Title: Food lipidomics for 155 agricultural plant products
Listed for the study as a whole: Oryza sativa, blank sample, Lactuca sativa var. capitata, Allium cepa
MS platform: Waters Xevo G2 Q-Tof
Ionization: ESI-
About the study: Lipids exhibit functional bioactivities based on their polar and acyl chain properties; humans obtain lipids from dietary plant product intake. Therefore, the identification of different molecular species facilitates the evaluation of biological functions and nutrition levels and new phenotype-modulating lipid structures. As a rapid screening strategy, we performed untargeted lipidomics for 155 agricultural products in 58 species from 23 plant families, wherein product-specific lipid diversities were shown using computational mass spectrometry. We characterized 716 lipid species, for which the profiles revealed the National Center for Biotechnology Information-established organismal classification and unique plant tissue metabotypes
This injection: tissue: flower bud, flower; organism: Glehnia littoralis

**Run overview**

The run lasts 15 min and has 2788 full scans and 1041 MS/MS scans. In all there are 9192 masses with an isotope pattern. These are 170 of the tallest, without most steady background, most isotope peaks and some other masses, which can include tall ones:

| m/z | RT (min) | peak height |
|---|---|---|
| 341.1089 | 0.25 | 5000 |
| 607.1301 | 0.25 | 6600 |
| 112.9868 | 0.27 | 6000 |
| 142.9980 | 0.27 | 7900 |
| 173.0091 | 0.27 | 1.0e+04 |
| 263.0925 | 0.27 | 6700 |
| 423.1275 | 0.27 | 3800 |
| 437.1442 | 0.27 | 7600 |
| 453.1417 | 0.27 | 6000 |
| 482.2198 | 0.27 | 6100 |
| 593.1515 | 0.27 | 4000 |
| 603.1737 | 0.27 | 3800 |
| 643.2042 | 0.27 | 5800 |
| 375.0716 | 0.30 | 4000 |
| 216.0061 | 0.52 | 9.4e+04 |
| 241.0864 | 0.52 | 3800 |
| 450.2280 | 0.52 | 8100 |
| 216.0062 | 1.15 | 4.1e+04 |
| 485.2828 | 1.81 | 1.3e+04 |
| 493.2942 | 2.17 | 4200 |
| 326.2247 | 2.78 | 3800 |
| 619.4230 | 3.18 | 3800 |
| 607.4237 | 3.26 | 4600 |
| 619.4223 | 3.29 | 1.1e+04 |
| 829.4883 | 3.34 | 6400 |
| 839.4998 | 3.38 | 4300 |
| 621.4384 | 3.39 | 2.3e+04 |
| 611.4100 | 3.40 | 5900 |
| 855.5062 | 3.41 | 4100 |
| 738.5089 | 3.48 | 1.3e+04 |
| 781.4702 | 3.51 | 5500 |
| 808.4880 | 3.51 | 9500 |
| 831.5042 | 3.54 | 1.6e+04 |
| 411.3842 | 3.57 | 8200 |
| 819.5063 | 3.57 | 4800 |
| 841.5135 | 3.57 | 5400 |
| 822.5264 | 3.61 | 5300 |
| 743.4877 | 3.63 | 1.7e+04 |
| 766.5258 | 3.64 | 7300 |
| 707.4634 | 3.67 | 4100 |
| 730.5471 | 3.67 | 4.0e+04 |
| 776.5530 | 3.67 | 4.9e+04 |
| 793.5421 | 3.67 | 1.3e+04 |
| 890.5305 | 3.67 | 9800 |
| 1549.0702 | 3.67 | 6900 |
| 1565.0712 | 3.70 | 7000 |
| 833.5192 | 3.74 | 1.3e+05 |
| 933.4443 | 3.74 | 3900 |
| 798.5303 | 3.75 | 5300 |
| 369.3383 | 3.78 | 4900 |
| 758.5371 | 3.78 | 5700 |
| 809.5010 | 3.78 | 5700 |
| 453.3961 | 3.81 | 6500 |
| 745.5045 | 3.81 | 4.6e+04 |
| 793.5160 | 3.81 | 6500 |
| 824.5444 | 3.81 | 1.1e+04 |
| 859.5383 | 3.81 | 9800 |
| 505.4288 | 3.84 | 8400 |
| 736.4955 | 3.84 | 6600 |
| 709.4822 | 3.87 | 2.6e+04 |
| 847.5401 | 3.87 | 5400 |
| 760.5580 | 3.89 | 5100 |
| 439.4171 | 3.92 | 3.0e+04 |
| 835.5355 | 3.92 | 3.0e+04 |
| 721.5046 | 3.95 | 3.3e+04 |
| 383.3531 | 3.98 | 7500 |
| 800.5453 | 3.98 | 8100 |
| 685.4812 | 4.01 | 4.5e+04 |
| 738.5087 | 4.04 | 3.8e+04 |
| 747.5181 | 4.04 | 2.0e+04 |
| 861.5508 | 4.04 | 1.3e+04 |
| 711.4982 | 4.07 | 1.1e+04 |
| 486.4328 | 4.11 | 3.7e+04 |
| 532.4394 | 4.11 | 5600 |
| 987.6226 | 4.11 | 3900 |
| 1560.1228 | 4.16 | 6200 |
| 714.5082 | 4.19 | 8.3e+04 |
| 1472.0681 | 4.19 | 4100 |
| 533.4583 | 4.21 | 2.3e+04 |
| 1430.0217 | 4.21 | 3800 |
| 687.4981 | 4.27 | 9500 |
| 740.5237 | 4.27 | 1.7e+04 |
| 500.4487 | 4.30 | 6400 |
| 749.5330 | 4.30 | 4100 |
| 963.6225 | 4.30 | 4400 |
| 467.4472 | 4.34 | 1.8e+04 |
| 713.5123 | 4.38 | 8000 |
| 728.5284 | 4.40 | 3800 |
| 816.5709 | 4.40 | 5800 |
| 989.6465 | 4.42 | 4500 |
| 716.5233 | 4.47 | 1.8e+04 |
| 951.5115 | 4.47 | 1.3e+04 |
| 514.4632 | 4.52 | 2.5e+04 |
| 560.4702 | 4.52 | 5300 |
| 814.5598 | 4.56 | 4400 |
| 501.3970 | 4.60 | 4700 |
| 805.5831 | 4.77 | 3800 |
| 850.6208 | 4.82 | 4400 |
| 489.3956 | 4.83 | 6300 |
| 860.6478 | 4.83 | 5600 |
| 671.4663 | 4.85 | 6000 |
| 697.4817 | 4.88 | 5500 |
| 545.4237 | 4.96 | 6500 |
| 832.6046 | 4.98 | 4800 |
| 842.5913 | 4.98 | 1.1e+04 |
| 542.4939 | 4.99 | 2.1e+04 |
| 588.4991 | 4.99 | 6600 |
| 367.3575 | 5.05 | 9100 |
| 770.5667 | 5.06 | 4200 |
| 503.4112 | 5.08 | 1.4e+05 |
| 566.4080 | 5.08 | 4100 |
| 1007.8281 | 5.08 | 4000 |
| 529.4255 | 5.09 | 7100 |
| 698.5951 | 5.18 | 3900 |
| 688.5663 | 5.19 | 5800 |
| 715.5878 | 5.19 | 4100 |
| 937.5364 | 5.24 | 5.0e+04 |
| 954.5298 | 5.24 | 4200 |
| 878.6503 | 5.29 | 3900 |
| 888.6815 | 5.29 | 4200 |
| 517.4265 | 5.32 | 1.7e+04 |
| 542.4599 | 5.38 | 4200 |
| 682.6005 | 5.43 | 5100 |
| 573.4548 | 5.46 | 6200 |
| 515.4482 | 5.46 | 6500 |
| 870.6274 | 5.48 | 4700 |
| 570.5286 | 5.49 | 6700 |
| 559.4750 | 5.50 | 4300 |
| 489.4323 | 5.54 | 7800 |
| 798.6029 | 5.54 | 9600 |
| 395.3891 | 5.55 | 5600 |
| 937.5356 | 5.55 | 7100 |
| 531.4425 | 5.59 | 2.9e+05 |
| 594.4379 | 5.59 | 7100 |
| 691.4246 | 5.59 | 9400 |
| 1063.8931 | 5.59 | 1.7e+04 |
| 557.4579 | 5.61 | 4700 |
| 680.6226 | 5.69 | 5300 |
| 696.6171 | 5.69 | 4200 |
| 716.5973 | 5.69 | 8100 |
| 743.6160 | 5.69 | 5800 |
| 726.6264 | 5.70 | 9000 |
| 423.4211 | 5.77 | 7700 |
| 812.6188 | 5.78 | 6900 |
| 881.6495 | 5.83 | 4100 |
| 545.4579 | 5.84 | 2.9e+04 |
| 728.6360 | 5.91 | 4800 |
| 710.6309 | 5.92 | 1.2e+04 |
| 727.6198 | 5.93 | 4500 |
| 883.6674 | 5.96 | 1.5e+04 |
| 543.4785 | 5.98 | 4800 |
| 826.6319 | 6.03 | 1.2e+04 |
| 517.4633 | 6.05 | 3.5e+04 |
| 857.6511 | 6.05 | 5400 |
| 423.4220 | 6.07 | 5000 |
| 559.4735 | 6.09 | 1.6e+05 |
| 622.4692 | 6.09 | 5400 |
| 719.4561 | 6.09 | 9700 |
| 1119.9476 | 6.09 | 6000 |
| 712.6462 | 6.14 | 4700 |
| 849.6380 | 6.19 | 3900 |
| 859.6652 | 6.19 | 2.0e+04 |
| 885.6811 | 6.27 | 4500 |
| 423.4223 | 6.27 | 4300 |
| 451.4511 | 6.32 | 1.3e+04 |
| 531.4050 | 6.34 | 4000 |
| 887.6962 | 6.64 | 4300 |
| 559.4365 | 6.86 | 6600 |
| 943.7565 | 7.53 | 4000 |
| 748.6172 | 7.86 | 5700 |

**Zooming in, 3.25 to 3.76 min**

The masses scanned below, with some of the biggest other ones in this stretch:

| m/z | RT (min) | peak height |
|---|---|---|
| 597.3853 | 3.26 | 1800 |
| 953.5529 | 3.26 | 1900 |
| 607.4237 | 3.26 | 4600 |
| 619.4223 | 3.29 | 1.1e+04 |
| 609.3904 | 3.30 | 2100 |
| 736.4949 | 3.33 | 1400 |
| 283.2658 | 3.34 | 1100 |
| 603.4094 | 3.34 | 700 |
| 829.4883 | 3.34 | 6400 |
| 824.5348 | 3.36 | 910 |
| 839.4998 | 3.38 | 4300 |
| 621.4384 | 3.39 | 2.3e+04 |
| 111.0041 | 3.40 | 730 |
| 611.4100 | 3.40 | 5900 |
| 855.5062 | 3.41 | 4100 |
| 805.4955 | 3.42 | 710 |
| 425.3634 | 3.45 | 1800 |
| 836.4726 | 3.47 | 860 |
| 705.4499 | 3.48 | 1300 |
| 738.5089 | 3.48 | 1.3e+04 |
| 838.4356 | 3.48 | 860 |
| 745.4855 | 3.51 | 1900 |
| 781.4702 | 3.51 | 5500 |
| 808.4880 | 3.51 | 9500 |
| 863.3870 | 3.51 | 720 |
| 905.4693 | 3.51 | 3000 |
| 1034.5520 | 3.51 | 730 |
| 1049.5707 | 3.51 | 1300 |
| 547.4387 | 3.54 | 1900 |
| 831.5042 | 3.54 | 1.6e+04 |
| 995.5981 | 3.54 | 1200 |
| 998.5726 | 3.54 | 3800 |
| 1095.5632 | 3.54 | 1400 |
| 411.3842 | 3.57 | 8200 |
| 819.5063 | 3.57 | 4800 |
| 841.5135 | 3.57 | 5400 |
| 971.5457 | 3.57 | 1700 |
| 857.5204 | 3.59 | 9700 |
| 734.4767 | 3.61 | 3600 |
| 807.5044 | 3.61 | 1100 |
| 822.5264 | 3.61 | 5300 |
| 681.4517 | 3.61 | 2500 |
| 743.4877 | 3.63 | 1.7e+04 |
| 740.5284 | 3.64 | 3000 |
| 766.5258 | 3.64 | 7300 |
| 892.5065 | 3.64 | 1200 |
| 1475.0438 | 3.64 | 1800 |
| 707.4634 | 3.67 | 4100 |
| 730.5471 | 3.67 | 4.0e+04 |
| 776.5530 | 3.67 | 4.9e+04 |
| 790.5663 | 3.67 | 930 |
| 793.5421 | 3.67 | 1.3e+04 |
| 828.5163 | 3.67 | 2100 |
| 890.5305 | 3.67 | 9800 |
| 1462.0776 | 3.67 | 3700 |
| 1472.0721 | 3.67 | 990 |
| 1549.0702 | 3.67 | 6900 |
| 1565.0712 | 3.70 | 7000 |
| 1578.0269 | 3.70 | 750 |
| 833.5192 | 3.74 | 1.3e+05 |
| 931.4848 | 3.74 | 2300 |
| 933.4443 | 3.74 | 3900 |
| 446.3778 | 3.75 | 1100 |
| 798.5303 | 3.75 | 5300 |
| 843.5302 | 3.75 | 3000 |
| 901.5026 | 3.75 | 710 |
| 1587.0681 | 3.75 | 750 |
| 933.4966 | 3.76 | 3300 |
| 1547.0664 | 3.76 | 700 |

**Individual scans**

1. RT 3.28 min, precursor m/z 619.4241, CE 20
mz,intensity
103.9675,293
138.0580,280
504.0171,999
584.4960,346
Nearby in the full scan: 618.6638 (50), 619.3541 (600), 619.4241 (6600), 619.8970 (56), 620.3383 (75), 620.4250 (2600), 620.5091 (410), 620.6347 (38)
Tentative composition C36H59O8-. A better scan would help confirm this. Much of the strong signal is not assigned to this ion.

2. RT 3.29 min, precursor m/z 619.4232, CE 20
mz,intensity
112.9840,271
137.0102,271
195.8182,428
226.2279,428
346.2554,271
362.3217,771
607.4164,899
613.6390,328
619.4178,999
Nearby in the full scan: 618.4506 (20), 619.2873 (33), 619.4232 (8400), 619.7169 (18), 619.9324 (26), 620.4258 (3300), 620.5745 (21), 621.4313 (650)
Tentative composition C36H59O8-. A better scan would help confirm this.

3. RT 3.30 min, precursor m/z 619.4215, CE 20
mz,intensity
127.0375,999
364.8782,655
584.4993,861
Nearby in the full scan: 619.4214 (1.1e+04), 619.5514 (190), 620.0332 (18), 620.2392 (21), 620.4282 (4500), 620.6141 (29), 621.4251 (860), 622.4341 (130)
Tentative composition C36H59O8-. Much of the strong signal is not assigned to this ion.

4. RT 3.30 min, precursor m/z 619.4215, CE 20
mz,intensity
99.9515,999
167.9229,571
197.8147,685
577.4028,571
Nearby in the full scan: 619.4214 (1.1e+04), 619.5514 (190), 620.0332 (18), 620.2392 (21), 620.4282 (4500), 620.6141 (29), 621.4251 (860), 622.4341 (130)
Tentative composition C36H59O8-. Much of the strong signal is not assigned to this ion.

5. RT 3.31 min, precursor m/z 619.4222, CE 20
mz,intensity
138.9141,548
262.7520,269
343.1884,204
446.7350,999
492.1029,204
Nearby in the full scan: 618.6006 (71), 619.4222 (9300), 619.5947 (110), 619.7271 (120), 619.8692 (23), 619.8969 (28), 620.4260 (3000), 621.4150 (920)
Tentative composition C36H59O8-. Much of the strong signal is not assigned to this ion.

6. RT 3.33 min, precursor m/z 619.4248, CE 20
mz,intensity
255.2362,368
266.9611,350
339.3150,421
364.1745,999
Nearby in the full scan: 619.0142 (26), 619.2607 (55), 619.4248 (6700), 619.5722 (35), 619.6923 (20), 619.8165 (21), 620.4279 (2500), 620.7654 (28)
Tentative composition C36H59O8-. A better scan would help confirm this. Much of the strong signal is not assigned to this ion.

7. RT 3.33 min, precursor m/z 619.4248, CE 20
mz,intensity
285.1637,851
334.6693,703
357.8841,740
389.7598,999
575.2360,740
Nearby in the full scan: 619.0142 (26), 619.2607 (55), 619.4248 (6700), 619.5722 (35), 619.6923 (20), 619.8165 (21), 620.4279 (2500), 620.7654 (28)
Tentative composition C36H59O8-. A better scan would help confirm this. Much of the strong signal is not assigned to this ion.

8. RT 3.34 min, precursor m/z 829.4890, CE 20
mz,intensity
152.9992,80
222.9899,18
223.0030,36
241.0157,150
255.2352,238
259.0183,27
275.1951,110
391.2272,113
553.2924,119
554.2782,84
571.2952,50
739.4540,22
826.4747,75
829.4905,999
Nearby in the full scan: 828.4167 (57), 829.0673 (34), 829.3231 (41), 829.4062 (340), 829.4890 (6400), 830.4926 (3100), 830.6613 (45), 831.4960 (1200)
Lipid PI 34:4 (C43H75O13P, [M-H]-), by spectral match. Class: phosphatidylinositol.
Fragment ions: m/z 829.4905 C43H74O13P- precursor; m/z 739.4540 C40H68O10P-; m/z 553.2924 C29H46O8P-

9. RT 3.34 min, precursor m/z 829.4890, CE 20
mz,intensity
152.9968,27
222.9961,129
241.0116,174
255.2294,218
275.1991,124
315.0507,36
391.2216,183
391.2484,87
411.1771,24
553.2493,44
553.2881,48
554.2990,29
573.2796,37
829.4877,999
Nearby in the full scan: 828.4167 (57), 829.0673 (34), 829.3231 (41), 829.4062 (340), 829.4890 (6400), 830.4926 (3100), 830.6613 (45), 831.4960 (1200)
Composition C43H74O13P-; not identified further. Class: Glycerophospholipids.
Fragment ions: m/z 829.4877 C43H74O13P- precursor; m/z 573.2796 C28H46O10P-; m/z 554.2990 C29H47O8P-•; m/z 391.2484 C23H35O5-; m/z 315.0507 C16H11O7-; m/z 241.0116 C6H10O8P-; m/z 152.9968 C3H6O5P-

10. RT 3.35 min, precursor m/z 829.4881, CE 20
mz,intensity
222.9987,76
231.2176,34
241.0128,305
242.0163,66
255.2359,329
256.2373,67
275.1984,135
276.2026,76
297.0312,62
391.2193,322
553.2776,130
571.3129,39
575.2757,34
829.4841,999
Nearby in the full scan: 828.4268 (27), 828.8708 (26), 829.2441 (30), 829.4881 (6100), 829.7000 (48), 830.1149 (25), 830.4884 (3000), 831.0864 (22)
Composition C43H74O13P-; not identified further. Class: Glycerophospholipids.
Fragment ions: m/z 829.4841 C43H74O13P- precursor; m/z 553.2776 C25H46O11P-; m/z 297.0312 C16H10O4P-

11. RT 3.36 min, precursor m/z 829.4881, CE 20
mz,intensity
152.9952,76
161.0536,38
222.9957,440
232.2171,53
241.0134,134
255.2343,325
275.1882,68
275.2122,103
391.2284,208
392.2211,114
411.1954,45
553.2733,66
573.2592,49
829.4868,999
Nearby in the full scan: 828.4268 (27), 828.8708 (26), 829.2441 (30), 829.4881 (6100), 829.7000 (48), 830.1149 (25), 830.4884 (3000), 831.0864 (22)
[M-H]- of PI 34:4, C43H75O13P.
Fragment ions: m/z 829.4868 C43H74O13P- precursor; m/z 392.2211 C22H32O6-•; m/z 391.2284 C26H31O3-; m/z 255.2343 C16H31O2-; m/z 152.9952 C3H6O5P-

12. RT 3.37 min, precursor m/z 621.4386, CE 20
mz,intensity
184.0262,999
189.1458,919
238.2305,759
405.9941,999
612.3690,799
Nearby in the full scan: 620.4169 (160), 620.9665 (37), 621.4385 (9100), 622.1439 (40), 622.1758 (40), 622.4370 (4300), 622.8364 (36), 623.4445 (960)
Tentative composition C36H61O8-. A better scan would help confirm this. Much of the strong signal is not assigned to this ion.

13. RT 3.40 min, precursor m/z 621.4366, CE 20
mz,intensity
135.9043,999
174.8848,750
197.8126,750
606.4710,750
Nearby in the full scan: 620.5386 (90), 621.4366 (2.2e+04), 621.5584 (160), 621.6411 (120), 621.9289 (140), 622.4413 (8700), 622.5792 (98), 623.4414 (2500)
Tentative composition C36H61O8-. Much of the strong signal is not assigned to this ion.

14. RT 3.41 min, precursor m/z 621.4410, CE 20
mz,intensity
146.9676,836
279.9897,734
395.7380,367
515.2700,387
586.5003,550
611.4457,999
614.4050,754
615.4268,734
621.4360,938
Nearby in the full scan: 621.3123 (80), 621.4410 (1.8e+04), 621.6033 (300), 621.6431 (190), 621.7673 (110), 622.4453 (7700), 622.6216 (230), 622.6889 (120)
Tentative composition C36H61O8-. A better scan would help confirm this. Much of the strong signal is not assigned to this ion.

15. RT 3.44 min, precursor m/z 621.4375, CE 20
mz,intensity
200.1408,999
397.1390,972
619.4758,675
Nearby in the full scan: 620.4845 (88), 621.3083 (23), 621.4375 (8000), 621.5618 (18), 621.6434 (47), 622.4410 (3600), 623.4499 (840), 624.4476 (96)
Tentative composition C36H61O8-. Much of the strong signal is not assigned to this ion.

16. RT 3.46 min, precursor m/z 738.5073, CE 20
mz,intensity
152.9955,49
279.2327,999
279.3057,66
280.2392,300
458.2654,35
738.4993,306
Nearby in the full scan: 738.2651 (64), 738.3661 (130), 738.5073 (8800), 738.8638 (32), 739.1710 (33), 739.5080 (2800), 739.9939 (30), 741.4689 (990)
C41H73NO8P-; most likely C41H74NO8P as [M-H]-. No structure assigned.
Fragment ions: m/z 738.4993 C41H73NO8P- precursor; m/z 279.3057 C20H39-; m/z 279.2327 C18H31O2-; m/z 152.9955 C3H6O5P-

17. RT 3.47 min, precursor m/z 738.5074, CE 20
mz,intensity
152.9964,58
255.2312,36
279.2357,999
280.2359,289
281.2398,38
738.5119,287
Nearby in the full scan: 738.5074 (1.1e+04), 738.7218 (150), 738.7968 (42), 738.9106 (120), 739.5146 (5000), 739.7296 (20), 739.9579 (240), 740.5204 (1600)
Composition C41H73NO8P-; not identified further. A better scan would help confirm this.

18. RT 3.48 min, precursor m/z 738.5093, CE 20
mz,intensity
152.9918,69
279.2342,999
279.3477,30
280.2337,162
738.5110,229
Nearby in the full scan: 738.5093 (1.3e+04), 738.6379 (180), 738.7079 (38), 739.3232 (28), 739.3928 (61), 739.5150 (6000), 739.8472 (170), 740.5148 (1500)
C41H73NO8P-; most likely C41H74NO8P as [M-H]-. No structure assigned. Class: Glycerophospholipids.
Fragment ions: m/z 738.5110 C41H73NO8P- precursor; m/z 279.2342 C18H31O2-

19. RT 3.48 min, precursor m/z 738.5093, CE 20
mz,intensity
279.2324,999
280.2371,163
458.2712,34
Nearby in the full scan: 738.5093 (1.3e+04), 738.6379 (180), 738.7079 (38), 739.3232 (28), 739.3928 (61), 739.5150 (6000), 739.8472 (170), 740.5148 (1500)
C41H73NO8P-; most likely C41H74NO8P as [M-H]-. No structure assigned. Class: Glycerophospholipids.
Fragment ions: m/z 279.2324 C18H31O2-

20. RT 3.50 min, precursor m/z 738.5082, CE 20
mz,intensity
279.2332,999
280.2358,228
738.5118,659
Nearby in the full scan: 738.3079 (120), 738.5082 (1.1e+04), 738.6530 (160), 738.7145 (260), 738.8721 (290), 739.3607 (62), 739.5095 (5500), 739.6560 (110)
C41H73NO8P-; most likely C41H74NO8P as [M-H]-. No structure assigned. Class: Glycerophospholipids.
Fragment ions: m/z 738.5118 C41H73NO8P- precursor; m/z 279.2332 C18H31O2-

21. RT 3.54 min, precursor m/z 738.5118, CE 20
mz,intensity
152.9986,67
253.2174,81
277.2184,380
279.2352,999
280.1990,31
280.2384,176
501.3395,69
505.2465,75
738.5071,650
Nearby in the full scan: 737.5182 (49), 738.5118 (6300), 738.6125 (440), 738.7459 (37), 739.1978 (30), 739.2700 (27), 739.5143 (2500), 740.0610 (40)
Composition C41H73NO8P-; not identified further. A better scan would help confirm this.

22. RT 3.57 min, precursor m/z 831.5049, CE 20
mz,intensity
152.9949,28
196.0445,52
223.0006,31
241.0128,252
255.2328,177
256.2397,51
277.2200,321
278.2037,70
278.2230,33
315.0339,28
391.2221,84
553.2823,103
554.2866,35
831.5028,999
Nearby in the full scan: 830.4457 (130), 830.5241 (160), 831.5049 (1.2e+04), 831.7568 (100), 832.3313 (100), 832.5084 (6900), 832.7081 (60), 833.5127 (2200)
Composition C43H76O13P-; not identified further. Class: Glycerophospholipids.
Fragment ions: m/z 831.5028 C43H76O13P- precursor; m/z 278.2037 C21H26-•; m/z 255.2328 C16H31O2-; m/z 223.0006 C6H8O7P-; m/z 152.9949 C3H6O5P-

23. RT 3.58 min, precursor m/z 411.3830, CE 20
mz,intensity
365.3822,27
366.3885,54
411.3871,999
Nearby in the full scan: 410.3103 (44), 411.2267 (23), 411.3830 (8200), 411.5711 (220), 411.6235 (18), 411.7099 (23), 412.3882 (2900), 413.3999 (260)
Composition C26H51O3-; not identified further. Class: Fatty Acyls.

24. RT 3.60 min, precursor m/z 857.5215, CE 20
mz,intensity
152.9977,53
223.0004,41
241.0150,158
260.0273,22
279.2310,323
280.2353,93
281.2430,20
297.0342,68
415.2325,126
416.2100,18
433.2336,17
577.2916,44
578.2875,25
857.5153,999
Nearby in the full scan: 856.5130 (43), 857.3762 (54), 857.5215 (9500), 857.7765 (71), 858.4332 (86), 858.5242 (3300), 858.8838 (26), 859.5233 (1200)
C45H78O13P-; most likely C45H79O13P as [M-H]-. No structure assigned.
Fragment ions: m/z 857.5153 C45H78O13P- precursor; m/z 433.2336 C21H38O7P-; m/z 415.2325 C21H35O8-; m/z 279.2310 C18H31O2-; m/z 223.0004 C6H8O7P-

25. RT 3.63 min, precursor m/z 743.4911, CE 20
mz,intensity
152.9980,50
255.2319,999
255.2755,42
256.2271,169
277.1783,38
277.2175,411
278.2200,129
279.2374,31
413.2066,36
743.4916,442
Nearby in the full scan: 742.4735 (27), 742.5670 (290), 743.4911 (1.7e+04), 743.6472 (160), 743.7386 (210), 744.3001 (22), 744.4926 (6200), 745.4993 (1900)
C40H72O10P-; most likely C40H73O10P as [M-H]-. No structure assigned. Class: Glycerophospholipids. A better scan would help confirm this.
Fragment ions: m/z 743.4916 C40H72O10P- precursor; m/z 277.2175 C18H29O2-; m/z 255.2319 C16H31O2-

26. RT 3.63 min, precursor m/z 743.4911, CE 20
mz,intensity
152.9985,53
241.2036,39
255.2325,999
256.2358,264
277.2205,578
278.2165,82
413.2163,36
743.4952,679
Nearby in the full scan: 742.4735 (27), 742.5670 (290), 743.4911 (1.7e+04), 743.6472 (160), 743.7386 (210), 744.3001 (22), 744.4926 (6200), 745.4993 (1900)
PG 34:3, C40H73O10P, [M-H]- (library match). Sum composition; the individual chains are not resolved. Belongs to phosphatidylglycerol (or its isomer BMP).
Fragment ions: m/z 255.2325 C16H31O2-

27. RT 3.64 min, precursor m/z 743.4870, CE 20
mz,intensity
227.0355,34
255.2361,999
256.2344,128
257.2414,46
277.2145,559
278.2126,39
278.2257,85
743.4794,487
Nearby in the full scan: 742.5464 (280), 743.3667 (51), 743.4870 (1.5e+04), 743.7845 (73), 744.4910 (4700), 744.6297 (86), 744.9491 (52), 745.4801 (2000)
Composition C40H72O10P-; not identified further. A better scan would help confirm this. Much of the strong signal is not assigned to this ion.

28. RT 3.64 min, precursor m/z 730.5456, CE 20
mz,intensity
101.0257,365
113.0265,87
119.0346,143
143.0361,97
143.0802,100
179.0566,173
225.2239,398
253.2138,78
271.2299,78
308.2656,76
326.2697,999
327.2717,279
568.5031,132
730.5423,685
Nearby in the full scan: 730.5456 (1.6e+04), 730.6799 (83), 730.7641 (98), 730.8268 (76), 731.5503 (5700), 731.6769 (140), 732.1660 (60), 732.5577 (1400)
Likely the lipid HexCer 34:1;O4 (C40H77NO10, [M-H]-). A better scan would help confirm this.
Fragment ions: m/z 730.5423 C40H76NO10- precursor; m/z 326.2697 C19H36NO3-; m/z 179.0566 C6H11O6-; m/z 119.0346 C4H7O4-

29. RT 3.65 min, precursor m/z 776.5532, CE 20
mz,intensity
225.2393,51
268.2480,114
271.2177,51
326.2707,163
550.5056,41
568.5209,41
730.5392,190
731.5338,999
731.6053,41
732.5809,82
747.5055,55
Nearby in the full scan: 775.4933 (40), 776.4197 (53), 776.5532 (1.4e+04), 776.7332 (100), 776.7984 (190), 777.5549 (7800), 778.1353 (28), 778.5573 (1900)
Comes out with scan 28, and the two masses fit one molecule, C40H77NO10, as [M-H]- there and [M+HCOO]- here. So this ion is probably C41H78NO12-.
Fragment ions: m/z 731.5338 C40H75O11-; m/z 326.2707 C19H36NO3-

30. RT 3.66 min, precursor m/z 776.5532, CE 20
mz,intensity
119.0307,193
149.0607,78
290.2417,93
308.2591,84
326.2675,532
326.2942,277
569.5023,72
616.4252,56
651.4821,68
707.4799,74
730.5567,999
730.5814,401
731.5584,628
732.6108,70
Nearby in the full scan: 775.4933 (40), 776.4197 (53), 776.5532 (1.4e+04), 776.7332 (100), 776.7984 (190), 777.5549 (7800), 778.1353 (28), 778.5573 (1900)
Elutes with scan 28, and the two masses fit one molecule, C40H77NO10, as [M-H]- there and [M+HCOO]- here. So this ion is probably C41H78NO12-.

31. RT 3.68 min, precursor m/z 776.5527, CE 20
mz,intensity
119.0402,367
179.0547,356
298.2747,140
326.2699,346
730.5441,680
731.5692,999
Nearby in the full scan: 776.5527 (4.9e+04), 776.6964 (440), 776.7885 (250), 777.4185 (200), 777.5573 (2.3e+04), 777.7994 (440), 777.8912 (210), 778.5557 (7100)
Appears at about the same time as scan 28, and the two masses fit one molecule, C40H77NO10, as [M-H]- there and [M+HCOO]- here. The ion is then C41H78NO12-.
Fragment ions: m/z 730.5441 C40H76NO10-; m/z 326.2699 C19H36NO3-; m/z 298.2747 C18H36NO2-; m/z 179.0547 C6H11O6-

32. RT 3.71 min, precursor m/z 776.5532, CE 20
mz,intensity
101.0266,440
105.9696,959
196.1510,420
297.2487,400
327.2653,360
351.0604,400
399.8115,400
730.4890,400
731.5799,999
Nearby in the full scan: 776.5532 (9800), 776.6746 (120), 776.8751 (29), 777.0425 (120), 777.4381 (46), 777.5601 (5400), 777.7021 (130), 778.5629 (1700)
Comes out with scan 28, and together they fit one molecule, C40H77NO10, as [M-H]- there and [M+HCOO]- here. That would make the ion C41H78NO12-.

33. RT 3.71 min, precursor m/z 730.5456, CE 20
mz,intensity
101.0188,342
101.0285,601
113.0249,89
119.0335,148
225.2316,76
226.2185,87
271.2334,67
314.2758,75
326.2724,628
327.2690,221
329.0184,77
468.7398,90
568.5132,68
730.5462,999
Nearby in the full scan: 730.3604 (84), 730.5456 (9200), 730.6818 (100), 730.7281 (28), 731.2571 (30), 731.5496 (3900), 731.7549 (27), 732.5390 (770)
Tentative composition C40H76NO10-. A better scan would help confirm this.

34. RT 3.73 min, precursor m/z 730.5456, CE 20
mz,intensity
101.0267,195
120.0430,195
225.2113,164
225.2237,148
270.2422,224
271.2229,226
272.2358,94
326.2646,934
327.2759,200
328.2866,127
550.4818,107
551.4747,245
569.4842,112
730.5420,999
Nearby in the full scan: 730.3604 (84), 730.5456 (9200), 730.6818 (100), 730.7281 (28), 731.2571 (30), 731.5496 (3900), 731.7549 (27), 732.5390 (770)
Composition C40H76NO10-; not identified further. A better scan would help confirm this.

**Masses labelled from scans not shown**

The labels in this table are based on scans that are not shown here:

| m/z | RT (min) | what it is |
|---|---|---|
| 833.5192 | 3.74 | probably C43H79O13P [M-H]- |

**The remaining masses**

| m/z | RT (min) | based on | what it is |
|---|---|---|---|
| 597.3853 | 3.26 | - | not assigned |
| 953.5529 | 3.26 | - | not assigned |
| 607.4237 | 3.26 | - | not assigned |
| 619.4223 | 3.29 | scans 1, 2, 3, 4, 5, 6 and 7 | tentatively C36H59O8- (the spectrum may be mixed) |
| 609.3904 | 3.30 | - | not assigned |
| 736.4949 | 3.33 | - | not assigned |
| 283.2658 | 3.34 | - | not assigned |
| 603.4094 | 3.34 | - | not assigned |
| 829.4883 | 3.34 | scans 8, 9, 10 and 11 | putatively PI 34:4, C43H75O13P [M-H]- |
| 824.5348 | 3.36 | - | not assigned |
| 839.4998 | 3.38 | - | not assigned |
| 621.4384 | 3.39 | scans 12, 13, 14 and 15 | tentatively C36H61O8- (the spectrum may be mixed) |
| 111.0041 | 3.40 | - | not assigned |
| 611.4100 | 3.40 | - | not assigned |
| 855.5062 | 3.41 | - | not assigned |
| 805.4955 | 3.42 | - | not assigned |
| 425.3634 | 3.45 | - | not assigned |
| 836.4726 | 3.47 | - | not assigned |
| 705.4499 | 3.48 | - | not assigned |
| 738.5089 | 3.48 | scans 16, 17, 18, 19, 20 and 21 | probably C41H74NO8P [M-H]- |
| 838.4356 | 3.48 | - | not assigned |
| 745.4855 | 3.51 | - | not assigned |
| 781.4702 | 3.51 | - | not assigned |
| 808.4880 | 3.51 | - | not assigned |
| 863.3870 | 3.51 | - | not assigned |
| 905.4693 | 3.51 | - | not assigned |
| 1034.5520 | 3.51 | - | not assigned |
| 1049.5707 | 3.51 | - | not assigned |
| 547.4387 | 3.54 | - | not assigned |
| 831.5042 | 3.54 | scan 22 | C43H76O13P- |
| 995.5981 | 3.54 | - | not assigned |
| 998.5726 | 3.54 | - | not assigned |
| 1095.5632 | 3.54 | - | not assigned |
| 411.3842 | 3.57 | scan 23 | C26H51O3- |
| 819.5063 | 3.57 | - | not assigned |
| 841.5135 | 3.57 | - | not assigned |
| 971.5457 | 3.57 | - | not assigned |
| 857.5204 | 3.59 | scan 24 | probably C45H79O13P [M-H]- |
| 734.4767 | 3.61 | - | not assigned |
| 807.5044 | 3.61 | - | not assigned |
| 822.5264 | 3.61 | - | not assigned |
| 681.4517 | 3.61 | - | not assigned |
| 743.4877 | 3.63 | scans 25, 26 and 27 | putatively PG 34:3 or its isomer BMP, C40H73O10P [M-H]- |
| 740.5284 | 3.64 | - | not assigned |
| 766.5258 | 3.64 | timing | probably [M+Cl]- of the molecule that gives 730.5471 (likely HexCer 34:1;O4) |
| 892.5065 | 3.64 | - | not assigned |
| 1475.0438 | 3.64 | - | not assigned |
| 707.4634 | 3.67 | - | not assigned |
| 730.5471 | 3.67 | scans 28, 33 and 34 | likely HexCer 34:1;O4, C40H77NO10 [M-H]- |
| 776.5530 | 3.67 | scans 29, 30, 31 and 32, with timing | probably [M+HCOO]- of the molecule that gives 730.5471 (likely HexCer 34:1;O4) |
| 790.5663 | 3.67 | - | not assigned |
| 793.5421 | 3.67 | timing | probably [M+NO3]- of the molecule that gives 730.5471 (likely HexCer 34:1;O4) |
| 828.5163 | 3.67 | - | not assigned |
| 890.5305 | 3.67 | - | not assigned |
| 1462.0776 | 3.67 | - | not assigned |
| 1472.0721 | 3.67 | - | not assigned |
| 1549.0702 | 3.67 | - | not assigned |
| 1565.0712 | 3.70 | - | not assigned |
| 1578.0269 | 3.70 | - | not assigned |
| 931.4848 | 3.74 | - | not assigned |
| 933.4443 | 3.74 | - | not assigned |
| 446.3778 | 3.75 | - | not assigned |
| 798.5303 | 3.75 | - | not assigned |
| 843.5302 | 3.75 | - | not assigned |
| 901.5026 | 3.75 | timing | probably [M-H+HCOONa]- of the molecule that gives 833.5192 (C43H79O13P) |
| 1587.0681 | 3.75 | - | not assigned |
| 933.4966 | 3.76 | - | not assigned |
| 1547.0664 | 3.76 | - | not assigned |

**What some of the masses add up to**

- At 3.67 min, 4 masses probably come from one molecule, likely HexCer 34:1;O4 (C40H77NO10): 730.5471 [M-H]-, 776.5530 [M+HCOO]-, 766.5258 [M+Cl]- and 793.5421 [M+NO3]-.
- At 3.74 min, 2 masses probably come from one molecule, C43H79O13P: 833.5192 [M-H]- and 901.5026 [M-H+HCOONa]-.